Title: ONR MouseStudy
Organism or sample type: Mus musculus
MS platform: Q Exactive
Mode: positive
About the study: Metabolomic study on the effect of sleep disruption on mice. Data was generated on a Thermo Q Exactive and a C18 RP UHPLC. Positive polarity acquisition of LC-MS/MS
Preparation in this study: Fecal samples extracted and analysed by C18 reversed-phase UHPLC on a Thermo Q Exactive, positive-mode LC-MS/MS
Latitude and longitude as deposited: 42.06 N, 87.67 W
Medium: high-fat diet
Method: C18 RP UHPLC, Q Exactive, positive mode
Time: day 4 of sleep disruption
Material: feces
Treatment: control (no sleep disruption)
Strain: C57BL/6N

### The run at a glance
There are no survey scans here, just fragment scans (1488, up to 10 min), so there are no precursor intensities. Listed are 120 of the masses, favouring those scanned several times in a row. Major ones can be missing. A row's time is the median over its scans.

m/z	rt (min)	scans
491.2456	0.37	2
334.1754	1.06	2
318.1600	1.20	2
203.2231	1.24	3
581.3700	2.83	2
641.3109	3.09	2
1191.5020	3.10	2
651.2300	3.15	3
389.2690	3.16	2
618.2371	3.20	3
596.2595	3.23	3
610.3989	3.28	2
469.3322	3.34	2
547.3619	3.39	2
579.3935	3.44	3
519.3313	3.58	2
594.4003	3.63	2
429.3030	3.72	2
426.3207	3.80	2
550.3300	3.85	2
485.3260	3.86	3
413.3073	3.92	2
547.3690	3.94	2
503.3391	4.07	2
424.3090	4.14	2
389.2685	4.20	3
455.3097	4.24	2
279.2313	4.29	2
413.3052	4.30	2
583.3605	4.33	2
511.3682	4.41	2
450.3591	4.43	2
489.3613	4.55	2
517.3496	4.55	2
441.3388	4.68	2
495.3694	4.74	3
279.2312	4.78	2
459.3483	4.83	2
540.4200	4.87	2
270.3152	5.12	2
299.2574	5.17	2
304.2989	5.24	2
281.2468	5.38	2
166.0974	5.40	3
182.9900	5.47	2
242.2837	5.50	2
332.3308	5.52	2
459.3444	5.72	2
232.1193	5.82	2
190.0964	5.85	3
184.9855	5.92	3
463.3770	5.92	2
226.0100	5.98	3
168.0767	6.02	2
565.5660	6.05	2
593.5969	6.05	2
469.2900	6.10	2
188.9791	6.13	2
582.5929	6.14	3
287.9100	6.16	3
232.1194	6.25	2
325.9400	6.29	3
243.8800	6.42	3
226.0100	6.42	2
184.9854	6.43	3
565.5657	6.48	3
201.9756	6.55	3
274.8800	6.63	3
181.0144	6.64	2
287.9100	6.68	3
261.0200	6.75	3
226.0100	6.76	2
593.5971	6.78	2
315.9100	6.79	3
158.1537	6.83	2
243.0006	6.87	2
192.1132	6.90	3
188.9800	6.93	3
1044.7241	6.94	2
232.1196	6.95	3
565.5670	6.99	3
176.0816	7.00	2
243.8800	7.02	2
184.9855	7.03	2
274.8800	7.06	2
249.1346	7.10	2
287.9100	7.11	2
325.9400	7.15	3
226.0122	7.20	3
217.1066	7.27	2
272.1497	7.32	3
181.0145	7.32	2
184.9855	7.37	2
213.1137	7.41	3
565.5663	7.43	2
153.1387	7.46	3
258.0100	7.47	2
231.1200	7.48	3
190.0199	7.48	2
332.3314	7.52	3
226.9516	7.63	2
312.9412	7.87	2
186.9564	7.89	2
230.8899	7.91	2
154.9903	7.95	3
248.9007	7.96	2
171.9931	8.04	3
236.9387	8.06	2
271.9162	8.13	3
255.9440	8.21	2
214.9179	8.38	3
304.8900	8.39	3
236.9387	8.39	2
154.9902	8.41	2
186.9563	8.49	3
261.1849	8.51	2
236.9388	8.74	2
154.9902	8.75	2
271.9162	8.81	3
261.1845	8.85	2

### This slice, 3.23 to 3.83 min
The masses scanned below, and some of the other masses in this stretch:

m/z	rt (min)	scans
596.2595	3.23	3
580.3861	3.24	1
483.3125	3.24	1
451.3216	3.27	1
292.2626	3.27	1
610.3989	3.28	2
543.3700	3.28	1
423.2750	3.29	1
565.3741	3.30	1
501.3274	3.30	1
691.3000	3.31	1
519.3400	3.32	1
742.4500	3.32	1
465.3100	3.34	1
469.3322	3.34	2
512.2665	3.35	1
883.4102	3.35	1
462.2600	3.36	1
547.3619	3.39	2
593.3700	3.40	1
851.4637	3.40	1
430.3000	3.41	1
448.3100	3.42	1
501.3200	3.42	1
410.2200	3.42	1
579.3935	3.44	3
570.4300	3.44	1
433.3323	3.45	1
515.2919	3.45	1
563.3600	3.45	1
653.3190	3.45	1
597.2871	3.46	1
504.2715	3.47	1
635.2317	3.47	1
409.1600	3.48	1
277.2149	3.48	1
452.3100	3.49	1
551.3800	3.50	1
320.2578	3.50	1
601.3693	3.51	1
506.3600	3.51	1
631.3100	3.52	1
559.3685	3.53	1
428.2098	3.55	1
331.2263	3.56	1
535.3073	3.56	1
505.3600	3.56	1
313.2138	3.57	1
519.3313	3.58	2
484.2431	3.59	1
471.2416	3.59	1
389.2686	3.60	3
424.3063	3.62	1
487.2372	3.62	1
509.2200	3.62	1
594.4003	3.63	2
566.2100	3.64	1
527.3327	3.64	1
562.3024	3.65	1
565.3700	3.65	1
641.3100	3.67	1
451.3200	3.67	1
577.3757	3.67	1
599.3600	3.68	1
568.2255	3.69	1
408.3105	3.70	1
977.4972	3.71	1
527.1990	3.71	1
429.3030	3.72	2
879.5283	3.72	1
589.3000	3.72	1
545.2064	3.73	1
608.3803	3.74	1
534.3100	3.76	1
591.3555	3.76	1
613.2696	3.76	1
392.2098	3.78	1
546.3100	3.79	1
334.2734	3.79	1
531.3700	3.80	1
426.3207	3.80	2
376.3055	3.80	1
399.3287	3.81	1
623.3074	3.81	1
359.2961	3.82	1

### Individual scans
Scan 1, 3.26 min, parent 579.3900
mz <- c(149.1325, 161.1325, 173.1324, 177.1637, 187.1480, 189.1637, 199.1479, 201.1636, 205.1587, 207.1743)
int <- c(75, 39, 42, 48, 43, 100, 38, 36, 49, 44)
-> Low-mass fragments fit 173.1324 C13H17+, 161.1325 C12H17+, 149.1325 C11H17+.

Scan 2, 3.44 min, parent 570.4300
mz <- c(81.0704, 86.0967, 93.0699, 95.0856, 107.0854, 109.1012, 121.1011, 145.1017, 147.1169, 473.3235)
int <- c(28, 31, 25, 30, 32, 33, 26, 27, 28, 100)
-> Tentative formulas, best first: C39H56NO2+, score 0.43. Low-mass fragments fit 147.1169 C11H15+, 145.1017 C11H13+, 109.1012 C8H13+, 107.0854 C8H11+, 95.0856 C7H11+, 93.0699 C7H9+, 86.0967 C5H12N+, 81.0704 C6H9+. Commonly read as 86.0967 (leucine or isoleucine immonium), though other structures fit.

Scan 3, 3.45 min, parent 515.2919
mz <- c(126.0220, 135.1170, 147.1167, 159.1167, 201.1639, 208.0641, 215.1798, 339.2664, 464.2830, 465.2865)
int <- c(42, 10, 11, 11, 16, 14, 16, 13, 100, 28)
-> Low-mass fragments fit 159.1167 C12H15+, 147.1167 C11H15+, 135.1170 C10H15+.

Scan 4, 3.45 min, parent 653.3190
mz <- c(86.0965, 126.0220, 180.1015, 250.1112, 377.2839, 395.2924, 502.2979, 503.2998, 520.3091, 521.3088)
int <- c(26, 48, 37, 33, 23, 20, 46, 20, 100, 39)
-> Low-mass fragments fit 86.0965 C5H12N+. Commonly read as 86.0965 (leucine or isoleucine immonium), though other structures fit.

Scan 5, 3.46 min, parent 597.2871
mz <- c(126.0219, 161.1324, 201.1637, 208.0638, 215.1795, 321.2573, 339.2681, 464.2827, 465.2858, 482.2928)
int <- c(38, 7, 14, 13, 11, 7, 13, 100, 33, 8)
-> [M+NH4]+ of C26H45NO9S2: Taurochenodeoxycholic acid 3-sulfate, CC(CCC(=O)NCCS(=O)(=O)O)C1CCC2C3C(O)CC4CC(OS(=O)(=O)O)CCC4(C)C3CCC12C, or an isomer much like it. Estimated probability 0.91. Class: Steroids and steroid derivatives.
Possible structures for C26H45NO9S2 [M+NH4]+ (probability):
  Taurochenodeoxycholic acid 3-sulfate, CC(CCC(=O)NCCS(=O)(=O)O)C1CCC2C3C(O)CC4CC(OS(=O)(=O)O)CCC4(C)C3CCC12C: 0.38
  Taurochenodeoxycholic acid 7-sulfate, CC(CCC(=O)NCCS(=O)(=O)O)C1CCC2C3C(OS(=O)(=O)O)CC4CC(O)CCC4(C)C3CCC12C: 0.12
  taurodeoxycholic acid 3-sulfate, CC(CCC(=O)NCCS(=O)(=O)O)C1CCC2C3CCC4CC(OS(=O)(=O)O)CCC4(C)C3CC(O)C12C: 0.09
  not listed: 0.41
Peak formulas, by exact mass:
  m/z 464.2827 C22H42NO9+ loss of C4H7NS2
  m/z 339.2681 C24H35O+
  m/z 215.1795 C16H23+
  m/z 208.0638 C7H14NO4S+
  m/z 201.1637 C15H21+
  m/z 161.1324 C12H17+
  m/z 126.0219 C2H8NO3S+

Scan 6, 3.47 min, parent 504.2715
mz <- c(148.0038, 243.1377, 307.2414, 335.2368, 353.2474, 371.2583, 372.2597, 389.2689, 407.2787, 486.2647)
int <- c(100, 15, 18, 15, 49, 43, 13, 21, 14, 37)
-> C26H43NNaO5S+; most likely C26H43NO5S as [M+Na]+. No structure assigned. A better scan would help confirm this. Estimated probability 0.76.
Possible structures for C26H43NO5S [M+Na]+ (probability):
  CC(CCC(=O)NCCS(=O)(=O)O)C1CCC2C3CC=C4CC(O)CCC4(C)C3CCC12C: 0.20
  CC(CCC(=O)NCCS(=O)(=O)O)C1CCC2C3C(O)CC4CC=CCC4(C)C3CCC12C (in silico): 0.03
  not listed: 0.77
Peak formulas, by exact mass:
  m/z 486.2647 C26H41NNaO4S+ loss of H2O

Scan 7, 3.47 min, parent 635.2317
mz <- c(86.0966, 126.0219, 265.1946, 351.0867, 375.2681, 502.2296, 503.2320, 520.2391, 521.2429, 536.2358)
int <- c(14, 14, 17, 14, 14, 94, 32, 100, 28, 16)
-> Low-mass fragments fit 86.0966 C5H12N+.

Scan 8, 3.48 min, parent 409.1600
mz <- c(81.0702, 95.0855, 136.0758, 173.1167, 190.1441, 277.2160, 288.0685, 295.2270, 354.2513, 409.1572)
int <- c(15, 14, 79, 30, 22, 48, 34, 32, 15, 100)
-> Low-mass fragments fit 95.0855 C7H11+, 81.0702 C6H9+.

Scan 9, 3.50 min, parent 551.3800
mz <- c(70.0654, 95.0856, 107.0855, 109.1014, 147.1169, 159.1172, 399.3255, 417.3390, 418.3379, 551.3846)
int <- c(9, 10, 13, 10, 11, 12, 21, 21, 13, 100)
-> Low-mass fragments fit 159.1172 C12H15+, 147.1169 C11H15+, 109.1014 C8H13+, 107.0855 C8H11+, 95.0856 C7H11+, 70.0654 C4H8N+. Commonly read as 70.0654 (proline immonium), though other structures fit.

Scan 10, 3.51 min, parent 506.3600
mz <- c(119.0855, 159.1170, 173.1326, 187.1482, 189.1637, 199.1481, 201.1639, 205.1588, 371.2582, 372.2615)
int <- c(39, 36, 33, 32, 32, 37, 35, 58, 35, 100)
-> Low-mass fragments fit 173.1326 C13H17+, 159.1170 C12H15+, 119.0855 C9H11+.

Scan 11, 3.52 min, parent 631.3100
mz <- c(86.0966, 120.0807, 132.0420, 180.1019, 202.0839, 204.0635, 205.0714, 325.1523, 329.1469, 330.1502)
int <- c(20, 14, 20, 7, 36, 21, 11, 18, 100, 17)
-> Tentative composition C33H44N4NaO7+. Estimated probability 0.51.
Possible structures for C33H44N4O7 [M+Na]+ (probability):
  CCC1=C(C)C(Cc2[nH]c(Cc3[nH]c(CC4NC(=O)C(C)=C4CCO)c(C)c3CCC(=O)O)c(CCC(=O)O)c2C)NC1=O: 0.25
  not listed: 0.75
Peak formulas, by exact mass:
  m/z 204.0635 C9H11NNaO3+
  m/z 202.0839 C10H13NNaO2+
  m/z 180.1019 C10H14NO2+
  m/z 132.0420 C6H7NNaO+
  m/z 120.0807 C8H10N+
  m/z 86.0966 C5H12N+

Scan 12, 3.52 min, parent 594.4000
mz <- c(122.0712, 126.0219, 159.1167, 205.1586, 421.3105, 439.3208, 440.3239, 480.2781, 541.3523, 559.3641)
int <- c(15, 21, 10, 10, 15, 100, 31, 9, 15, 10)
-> C33H56NO8+; most likely C33H52O8 as [M+NH4]+. No structure assigned. Much of the strong signal is not assigned to this ion.

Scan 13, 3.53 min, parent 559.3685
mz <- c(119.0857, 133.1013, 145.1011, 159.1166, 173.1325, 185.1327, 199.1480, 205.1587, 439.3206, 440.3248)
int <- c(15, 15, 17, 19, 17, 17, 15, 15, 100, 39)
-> Low-mass fragments fit 173.1325 C13H17+, 159.1166 C12H15+, 145.1011 C11H13+, 133.1013 C10H13+, 119.0857 C9H11+.

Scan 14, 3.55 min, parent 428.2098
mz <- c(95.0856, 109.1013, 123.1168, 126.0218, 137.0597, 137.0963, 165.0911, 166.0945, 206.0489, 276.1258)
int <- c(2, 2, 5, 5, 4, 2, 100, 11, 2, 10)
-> C21H34NO6S+; most likely C21H33NO6S as [M+H]+. No structure assigned. Estimated probability 0.80. Class: Benzopyrans.
Possible structures for C21H33NO6S [M+H]+ (probability):
  Cc1c(C)c2c(c(C)c1O)CCC(C)(CCCC(C)C(=O)NCCS(=O)(=O)O)O2 (in silico): 0.18
  not listed: 0.82
Peak formulas, by exact mass:
  m/z 276.1258 C12H22NO4S+ loss of C9H12O2
  m/z 165.0911 C10H13O2+
  m/z 126.0218 C2H8NO3S+
  m/z 123.1168 C9H15+

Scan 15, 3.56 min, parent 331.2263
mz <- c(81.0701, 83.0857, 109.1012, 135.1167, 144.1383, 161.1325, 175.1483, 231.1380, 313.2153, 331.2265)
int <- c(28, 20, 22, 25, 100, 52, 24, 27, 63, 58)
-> C21H31O3+; most likely C21H30O3 as [M+H]+. No structure assigned. Estimated probability 0.78.
Peak formulas, by exact mass:
  m/z 331.2265 C21H31O3+ precursor
  m/z 313.2153 C21H29O2+ loss of H2O
  m/z 231.1380 C15H19O2+ loss of C6H12O
  m/z 175.1483 C13H19+ loss of C8H12O3
  m/z 161.1325 C12H17+ loss of C9H14O3
  m/z 135.1167 C10H15+ loss of C11H16O3
  m/z 109.1012 C8H13+
  m/z 83.0857 C6H11+
  m/z 81.0701 C6H9+

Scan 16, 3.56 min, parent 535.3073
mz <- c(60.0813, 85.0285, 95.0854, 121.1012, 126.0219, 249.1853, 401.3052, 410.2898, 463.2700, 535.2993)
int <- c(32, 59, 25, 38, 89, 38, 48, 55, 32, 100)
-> Low-mass fragments fit 95.0854 C7H11+, 85.0285 C4H5O2+, 60.0813 C3H10N+. Commonly read as 85.0285 (the acylcarnitine marker), though other structures fit.

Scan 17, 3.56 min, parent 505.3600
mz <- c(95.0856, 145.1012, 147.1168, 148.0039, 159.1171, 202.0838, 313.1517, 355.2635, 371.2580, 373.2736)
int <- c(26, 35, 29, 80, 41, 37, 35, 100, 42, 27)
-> Low-mass fragments fit 159.1171 C12H15+, 147.1168 C11H15+, 145.1012 C11H13+, 95.0856 C7H11+.

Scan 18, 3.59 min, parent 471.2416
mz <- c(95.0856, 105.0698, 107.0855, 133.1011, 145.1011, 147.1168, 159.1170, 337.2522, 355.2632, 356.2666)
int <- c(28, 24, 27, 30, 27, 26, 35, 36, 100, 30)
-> Tentative composition C24H39O7S+. Estimated probability 0.74.
Peak formulas, by exact mass:
  m/z 159.1170 C12H15+
  m/z 147.1168 C11H15+
  m/z 145.1011 C11H13+
  m/z 133.1011 C10H13+
  m/z 107.0855 C8H11+
  m/z 105.0698 C8H9+
  m/z 95.0856 C7H11+

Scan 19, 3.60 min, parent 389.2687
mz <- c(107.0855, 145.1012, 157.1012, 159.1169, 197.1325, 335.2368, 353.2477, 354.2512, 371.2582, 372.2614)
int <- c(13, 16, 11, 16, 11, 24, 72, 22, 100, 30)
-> Composition C24H37O4+; not identified further. Estimated probability 1.00. Class: Steroids and steroid derivatives.
Possible structures (probability):
  3beta-Hydroxy-11-oxo-5beta-chol-8-en-24-oic Acid, CC(CCC(=O)O)C1CCC2C3=C(C(=O)CC21C)C1(C)CCC(O)CC1CC3 as [M+H]+: 0.04
  3,12-Diketocholanic acid, CC(CCC(=O)O)C1CCC2C3CCC4CC(=O)CCC4(C)C3CC(=O)C12C as [M+H]+: 0.04
  3beta,7alpha,12alpha-Trihydroxychol-5-en-24-oic Acid, CC(CCC(=O)O)C1CCC2C3C(O)C=C4CC(O)CCC4(C)C3CC(O)C12C as [M+H-H2O]+: 0.03
  not listed: 0.89
Peak formulas, by exact mass:
  m/z 371.2582 C24H35O3+ loss of H2O
  m/z 353.2477 C24H33O2+ loss of 2 H2O
  m/z 335.2368 C24H31O+ loss of 3 H2O
  m/z 197.1325 C15H17+ loss of C9H20O4
  m/z 159.1169 C12H15+
  m/z 157.1012 C12H13+
  m/z 145.1012 C11H13+
  m/z 107.0855 C8H11+

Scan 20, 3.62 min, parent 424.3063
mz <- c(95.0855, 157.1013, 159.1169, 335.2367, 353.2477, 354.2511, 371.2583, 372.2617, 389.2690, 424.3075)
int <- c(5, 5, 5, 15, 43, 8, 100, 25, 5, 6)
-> Likely 3-Dehydrocholic acid, CC(CCC(=O)O)C1CCC2C3C(O)CC4CC(=O)CCC4(C)C3CC(O)C12C or a close isomer (C24H38O5, [M+NH4]+). Estimated probability 0.87. Class: Steroids and steroid derivatives.
Possible structures for C24H38O5 [M+NH4]+ (probability):
  3-Dehydrocholic acid, CC(CCC(=O)O)C1CCC2C3C(O)CC4CC(=O)CCC4(C)C3CC(O)C12C: 0.39
  not listed: 0.61
Peak formulas, by exact mass:
  m/z 424.3075 C24H42NO5+ precursor
  m/z 389.2690 C24H37O4+ loss of H2O + NH3
  m/z 371.2583 C24H35O3+ loss of 2 H2O + NH3
  m/z 353.2477 C24H33O2+
  m/z 335.2367 C24H31O+
  m/z 159.1169 C12H15+
  m/z 157.1013 C12H13+
  m/z 95.0855 C7H11+

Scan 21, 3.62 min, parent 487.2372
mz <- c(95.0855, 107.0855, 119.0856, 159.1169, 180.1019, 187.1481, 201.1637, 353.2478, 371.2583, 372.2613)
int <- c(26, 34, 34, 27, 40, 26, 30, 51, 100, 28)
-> Tentative composition C24H39O8S+. Estimated probability 0.77. Class: Steroids and steroid derivatives.
Possible structures for C24H38O8S [M+H]+ (probability):
  CC(CCC(=O)O)C1CCC2C3C(OS(=O)(=O)O)CC4CC(=O)CCC4(C)C3CC(O)C12C: 0.21
  CC(CCC(=O)O)C1CCC2C3C(O)C=C4CC(OS(=O)(=O)O)CCC4(C)C3CC(O)C12C (in silico): 0.03
  not listed: 0.76
Peak formulas, by exact mass:
  m/z 201.1637 C15H21+
  m/z 187.1481 C14H19+
  m/z 159.1169 C12H15+
  m/z 119.0856 C9H11+
  m/z 107.0855 C8H11+
  m/z 95.0855 C7H11+

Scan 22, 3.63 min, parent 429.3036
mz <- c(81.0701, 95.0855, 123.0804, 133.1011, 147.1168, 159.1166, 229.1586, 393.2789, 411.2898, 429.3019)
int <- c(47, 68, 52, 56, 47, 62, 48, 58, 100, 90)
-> Composition C27H41O4+; not identified further. May be an in-source fragment. Estimated probability 1.00.
Peak formulas, by exact mass:
  m/z 429.3019 C27H41O4+ precursor
  m/z 411.2898 C27H39O3+ loss of H2O
  m/z 393.2789 C27H37O2+ loss of 2 H2O
  m/z 229.1586 C16H21O+
  m/z 159.1166 C12H15+
  m/z 147.1168 C11H15+
  m/z 133.1011 C10H13+
  m/z 123.0804 C8H11O+
  m/z 95.0855 C7H11+
  m/z 81.0701 C6H9+

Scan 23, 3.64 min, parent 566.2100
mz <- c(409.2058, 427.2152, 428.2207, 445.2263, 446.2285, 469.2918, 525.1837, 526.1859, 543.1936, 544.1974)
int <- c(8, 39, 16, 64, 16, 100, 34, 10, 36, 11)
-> No annotation.

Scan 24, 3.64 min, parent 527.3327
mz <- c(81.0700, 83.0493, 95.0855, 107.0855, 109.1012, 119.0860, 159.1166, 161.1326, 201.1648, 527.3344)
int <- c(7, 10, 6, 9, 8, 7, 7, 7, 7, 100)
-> Tentative formulas, best first: C27H47N2O8+, score 0.18. Low-mass fragments fit 161.1326 C12H17+, 159.1166 C12H15+, 119.0860 C9H11+, 109.1012 C8H13+, 107.0855 C8H11+, 95.0855 C7H11+, 81.0700 C6H9+.

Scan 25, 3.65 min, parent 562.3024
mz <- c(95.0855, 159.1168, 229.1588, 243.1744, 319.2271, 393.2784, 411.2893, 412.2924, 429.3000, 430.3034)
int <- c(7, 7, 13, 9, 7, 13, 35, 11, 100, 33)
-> C27H48NO9S+; most likely C27H44O9S as [M+NH4]+. No structure assigned.

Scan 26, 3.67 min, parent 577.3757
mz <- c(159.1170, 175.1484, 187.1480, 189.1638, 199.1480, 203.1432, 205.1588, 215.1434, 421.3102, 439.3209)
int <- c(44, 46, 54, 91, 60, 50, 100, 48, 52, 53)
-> Elutes with scan 12, and the two masses fit one molecule, C33H52O8, as [M+NH4]+ there and [M+H]+ here. That would make the ion C33H53O8+.
Peak formulas, by exact mass:
  m/z 439.3209 C29H43O3+ loss of C4H10O5
  m/z 215.1434 C15H19O+
  m/z 205.1588 C14H21O+
  m/z 203.1432 C14H19O+
  m/z 199.1480 C15H19+
  m/z 189.1638 C14H21+
  m/z 187.1480 C14H19+
  m/z 175.1484 C13H19+
  m/z 159.1170 C12H15+

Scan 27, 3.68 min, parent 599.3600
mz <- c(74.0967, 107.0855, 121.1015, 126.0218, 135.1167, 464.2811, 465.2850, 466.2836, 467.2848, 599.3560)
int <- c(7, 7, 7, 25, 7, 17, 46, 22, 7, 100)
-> Elutes with scan 12, and the two masses fit one molecule, C33H52O8, as [M+NH4]+ there and [M+Na]+ here. From this scan alone: Low-mass fragments fit 135.1167 C10H15+, 107.0855 C8H11+, 74.0967 C4H12N+.

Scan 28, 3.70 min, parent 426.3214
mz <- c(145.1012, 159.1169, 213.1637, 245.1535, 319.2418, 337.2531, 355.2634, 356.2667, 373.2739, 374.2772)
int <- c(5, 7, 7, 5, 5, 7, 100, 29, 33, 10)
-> C24H40O5, seen as [M+NH4]+. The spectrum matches cholic acid, C1C(O)CCC2(C)C1CC(O)C1C2CC(O)C2(C)C(C(C)CCC(=O)O)CCC12 (MSI level 2).
Peak formulas, by exact mass:
  m/z 373.2739 C24H37O3+ loss of 2 H2O + NH3
  m/z 355.2634 C24H35O2+
  m/z 337.2531 C24H33O+
  m/z 213.1637 C16H21+
  m/z 159.1169 C12H15+
  m/z 145.1012 C11H13+

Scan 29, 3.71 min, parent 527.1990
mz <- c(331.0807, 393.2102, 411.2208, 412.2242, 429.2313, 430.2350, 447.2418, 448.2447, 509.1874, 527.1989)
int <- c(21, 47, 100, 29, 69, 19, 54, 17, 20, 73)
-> Tentative formulas, best first: C23H35N4O6S2+, score 0.12. Losses from the precursor: H2O to 509.1874, SO3 to 447.2418.

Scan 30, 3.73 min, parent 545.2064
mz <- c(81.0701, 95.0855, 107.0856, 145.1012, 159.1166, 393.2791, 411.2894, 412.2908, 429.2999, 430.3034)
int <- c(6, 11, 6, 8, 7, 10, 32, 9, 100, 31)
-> Low-mass fragments fit 159.1166 C12H15+, 145.1012 C11H13+, 107.0856 C8H11+, 95.0855 C7H11+, 81.0701 C6H9+.

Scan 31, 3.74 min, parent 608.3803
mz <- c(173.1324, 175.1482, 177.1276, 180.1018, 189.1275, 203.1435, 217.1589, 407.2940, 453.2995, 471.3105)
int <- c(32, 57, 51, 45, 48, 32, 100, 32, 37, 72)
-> Low-mass fragments fit 173.1324 C13H17+.

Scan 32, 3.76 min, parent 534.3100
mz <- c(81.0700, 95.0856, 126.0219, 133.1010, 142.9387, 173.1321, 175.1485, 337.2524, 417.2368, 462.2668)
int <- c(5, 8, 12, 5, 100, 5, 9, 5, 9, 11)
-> Low-mass fragments fit 133.1010 C10H13+, 95.0856 C7H11+, 81.0700 C6H9+.

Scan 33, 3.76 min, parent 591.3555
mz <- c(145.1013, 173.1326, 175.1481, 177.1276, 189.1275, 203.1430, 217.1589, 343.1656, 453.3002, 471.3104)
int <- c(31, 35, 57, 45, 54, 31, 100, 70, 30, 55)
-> Low-mass fragments fit 173.1326 C13H17+, 145.1013 C11H13+.

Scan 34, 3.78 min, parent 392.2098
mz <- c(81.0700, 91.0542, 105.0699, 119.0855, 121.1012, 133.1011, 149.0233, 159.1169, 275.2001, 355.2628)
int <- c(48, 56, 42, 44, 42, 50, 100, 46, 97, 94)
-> C18H34NO6S+; most likely C18H30O6S as [M+NH4]+. No structure assigned. Estimated probability 0.70.
Peak formulas, by exact mass:
  m/z 159.1169 C12H15+
  m/z 149.0233 C8H5O3+
  m/z 133.1011 C10H13+
  m/z 119.0855 C9H11+
  m/z 105.0699 C8H9+
  m/z 91.0542 C7H7+
  m/z 81.0700 C6H9+

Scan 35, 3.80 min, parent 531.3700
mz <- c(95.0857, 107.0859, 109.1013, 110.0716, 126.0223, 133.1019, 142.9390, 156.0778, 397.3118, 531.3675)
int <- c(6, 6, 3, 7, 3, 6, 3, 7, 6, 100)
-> Low-mass fragments fit 133.1019 C10H13+, 109.1013 C8H13+, 107.0859 C8H11+, 95.0857 C7H11+.

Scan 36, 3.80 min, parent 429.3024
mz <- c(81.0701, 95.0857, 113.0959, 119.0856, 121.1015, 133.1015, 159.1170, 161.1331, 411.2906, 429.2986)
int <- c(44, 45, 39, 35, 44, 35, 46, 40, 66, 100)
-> Losses from the precursor: H2O to 411.2906. Low-mass fragments fit 161.1331 C12H17+, 159.1170 C12H15+, 133.1015 C10H13+, 119.0856 C9H11+, 95.0857 C7H11+, 81.0701 C6H9+.

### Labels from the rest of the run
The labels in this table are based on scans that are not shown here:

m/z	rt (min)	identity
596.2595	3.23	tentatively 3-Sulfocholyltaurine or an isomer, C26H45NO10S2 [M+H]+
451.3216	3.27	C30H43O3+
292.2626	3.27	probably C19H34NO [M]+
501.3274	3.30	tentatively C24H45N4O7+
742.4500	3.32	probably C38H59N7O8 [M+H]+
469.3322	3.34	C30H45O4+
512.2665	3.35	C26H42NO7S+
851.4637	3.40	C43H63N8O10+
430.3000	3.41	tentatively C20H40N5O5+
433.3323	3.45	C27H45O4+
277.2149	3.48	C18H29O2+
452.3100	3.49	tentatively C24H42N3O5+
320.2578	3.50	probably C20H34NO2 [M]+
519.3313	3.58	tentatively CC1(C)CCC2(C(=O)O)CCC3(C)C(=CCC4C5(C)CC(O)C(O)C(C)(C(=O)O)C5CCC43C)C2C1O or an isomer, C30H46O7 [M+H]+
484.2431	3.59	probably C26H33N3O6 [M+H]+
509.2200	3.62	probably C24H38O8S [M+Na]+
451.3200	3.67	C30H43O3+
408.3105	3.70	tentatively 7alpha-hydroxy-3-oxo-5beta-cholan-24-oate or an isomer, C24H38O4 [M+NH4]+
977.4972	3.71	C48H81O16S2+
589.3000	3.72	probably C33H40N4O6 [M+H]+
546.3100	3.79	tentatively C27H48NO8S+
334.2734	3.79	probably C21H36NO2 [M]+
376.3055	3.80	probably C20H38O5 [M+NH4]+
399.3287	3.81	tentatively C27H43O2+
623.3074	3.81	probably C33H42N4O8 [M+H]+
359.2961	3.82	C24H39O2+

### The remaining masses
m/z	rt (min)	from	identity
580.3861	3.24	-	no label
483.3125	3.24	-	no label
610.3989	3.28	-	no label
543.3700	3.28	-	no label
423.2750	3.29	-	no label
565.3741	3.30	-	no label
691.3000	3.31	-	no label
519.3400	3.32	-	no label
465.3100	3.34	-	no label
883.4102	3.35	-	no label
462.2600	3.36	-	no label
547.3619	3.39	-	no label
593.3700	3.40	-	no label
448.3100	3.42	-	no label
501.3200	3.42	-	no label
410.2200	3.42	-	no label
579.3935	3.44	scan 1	no label
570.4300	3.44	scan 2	no label
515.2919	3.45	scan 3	no label
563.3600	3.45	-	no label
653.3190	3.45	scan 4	no label
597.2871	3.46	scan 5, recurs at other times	Taurochenodeoxycholic acid 3-sulfate or an isomer, C26H45NO9S2 [M+NH4]+ (perhaps background, or a peak's tail)
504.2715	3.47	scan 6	probably C26H43NO5S [M+Na]+
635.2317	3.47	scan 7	no label
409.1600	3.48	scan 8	no label
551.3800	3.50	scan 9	no label
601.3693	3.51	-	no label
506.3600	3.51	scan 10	no label
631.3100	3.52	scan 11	tentatively C33H44N4NaO7+
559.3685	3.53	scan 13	no label
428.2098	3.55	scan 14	probably C21H33NO6S [M+H]+
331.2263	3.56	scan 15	probably C21H30O3 [M+H]+
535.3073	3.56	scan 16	no label
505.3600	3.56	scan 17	no label
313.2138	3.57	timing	probably [M+H-H2O]+ of the molecule that gives 331.2263 (C21H30O3)
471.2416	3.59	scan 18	tentatively C24H39O7S+
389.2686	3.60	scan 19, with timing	probably [M+H-H2O]+ of the molecule that gives 424.3063 (likely 3-Dehydrocholic acid or an isomer)
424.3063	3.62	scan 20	likely 3-Dehydrocholic acid or an isomer, C24H38O5 [M+NH4]+
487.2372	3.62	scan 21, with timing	probably [M+H]+ of the molecule that gives 509.2200 (C24H38O8S)
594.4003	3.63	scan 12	probably C33H52O8 [M+NH4]+ (the spectrum may be mixed)
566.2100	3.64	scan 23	no label
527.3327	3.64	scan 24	no label
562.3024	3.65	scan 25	probably C27H44O9S [M+NH4]+
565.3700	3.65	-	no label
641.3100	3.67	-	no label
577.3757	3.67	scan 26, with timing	probably [M+H]+ of the molecule that gives 594.4003 (C33H52O8)
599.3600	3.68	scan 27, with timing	probably [M+Na]+ of the molecule that gives 594.4003 (C33H52O8)
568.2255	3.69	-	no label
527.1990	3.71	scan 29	no label
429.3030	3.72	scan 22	C27H41O4+
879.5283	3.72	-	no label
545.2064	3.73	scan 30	no label
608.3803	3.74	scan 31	no label
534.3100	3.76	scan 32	no label
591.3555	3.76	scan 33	no label
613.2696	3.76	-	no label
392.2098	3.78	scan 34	probably C18H30O6S [M+NH4]+
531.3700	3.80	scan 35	no label
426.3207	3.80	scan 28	putatively cholic acid, C24H40O5 [M+NH4]+

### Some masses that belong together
- At 3.56 min, 2 masses probably come from one molecule, C21H30O3: 331.2263 [M+H]+ and 313.2138 [M+H-H2O]+.
- At 3.62 min, 2 masses probably come from one molecule, likely 3-Dehydrocholic acid or an isomer (C24H38O5): 424.3063 [M+NH4]+ and 389.2686 [M+H-H2O]+.
- At 3.62 min, 2 masses probably come from one molecule, C24H38O8S: 509.2200 [M+Na]+ and 487.2372 [M+H]+.
- At 3.63 min, 3 masses probably come from one molecule, C33H52O8: 594.4003 [M+NH4]+, 577.3757 [M+H]+ and 599.3600 [M+Na]+.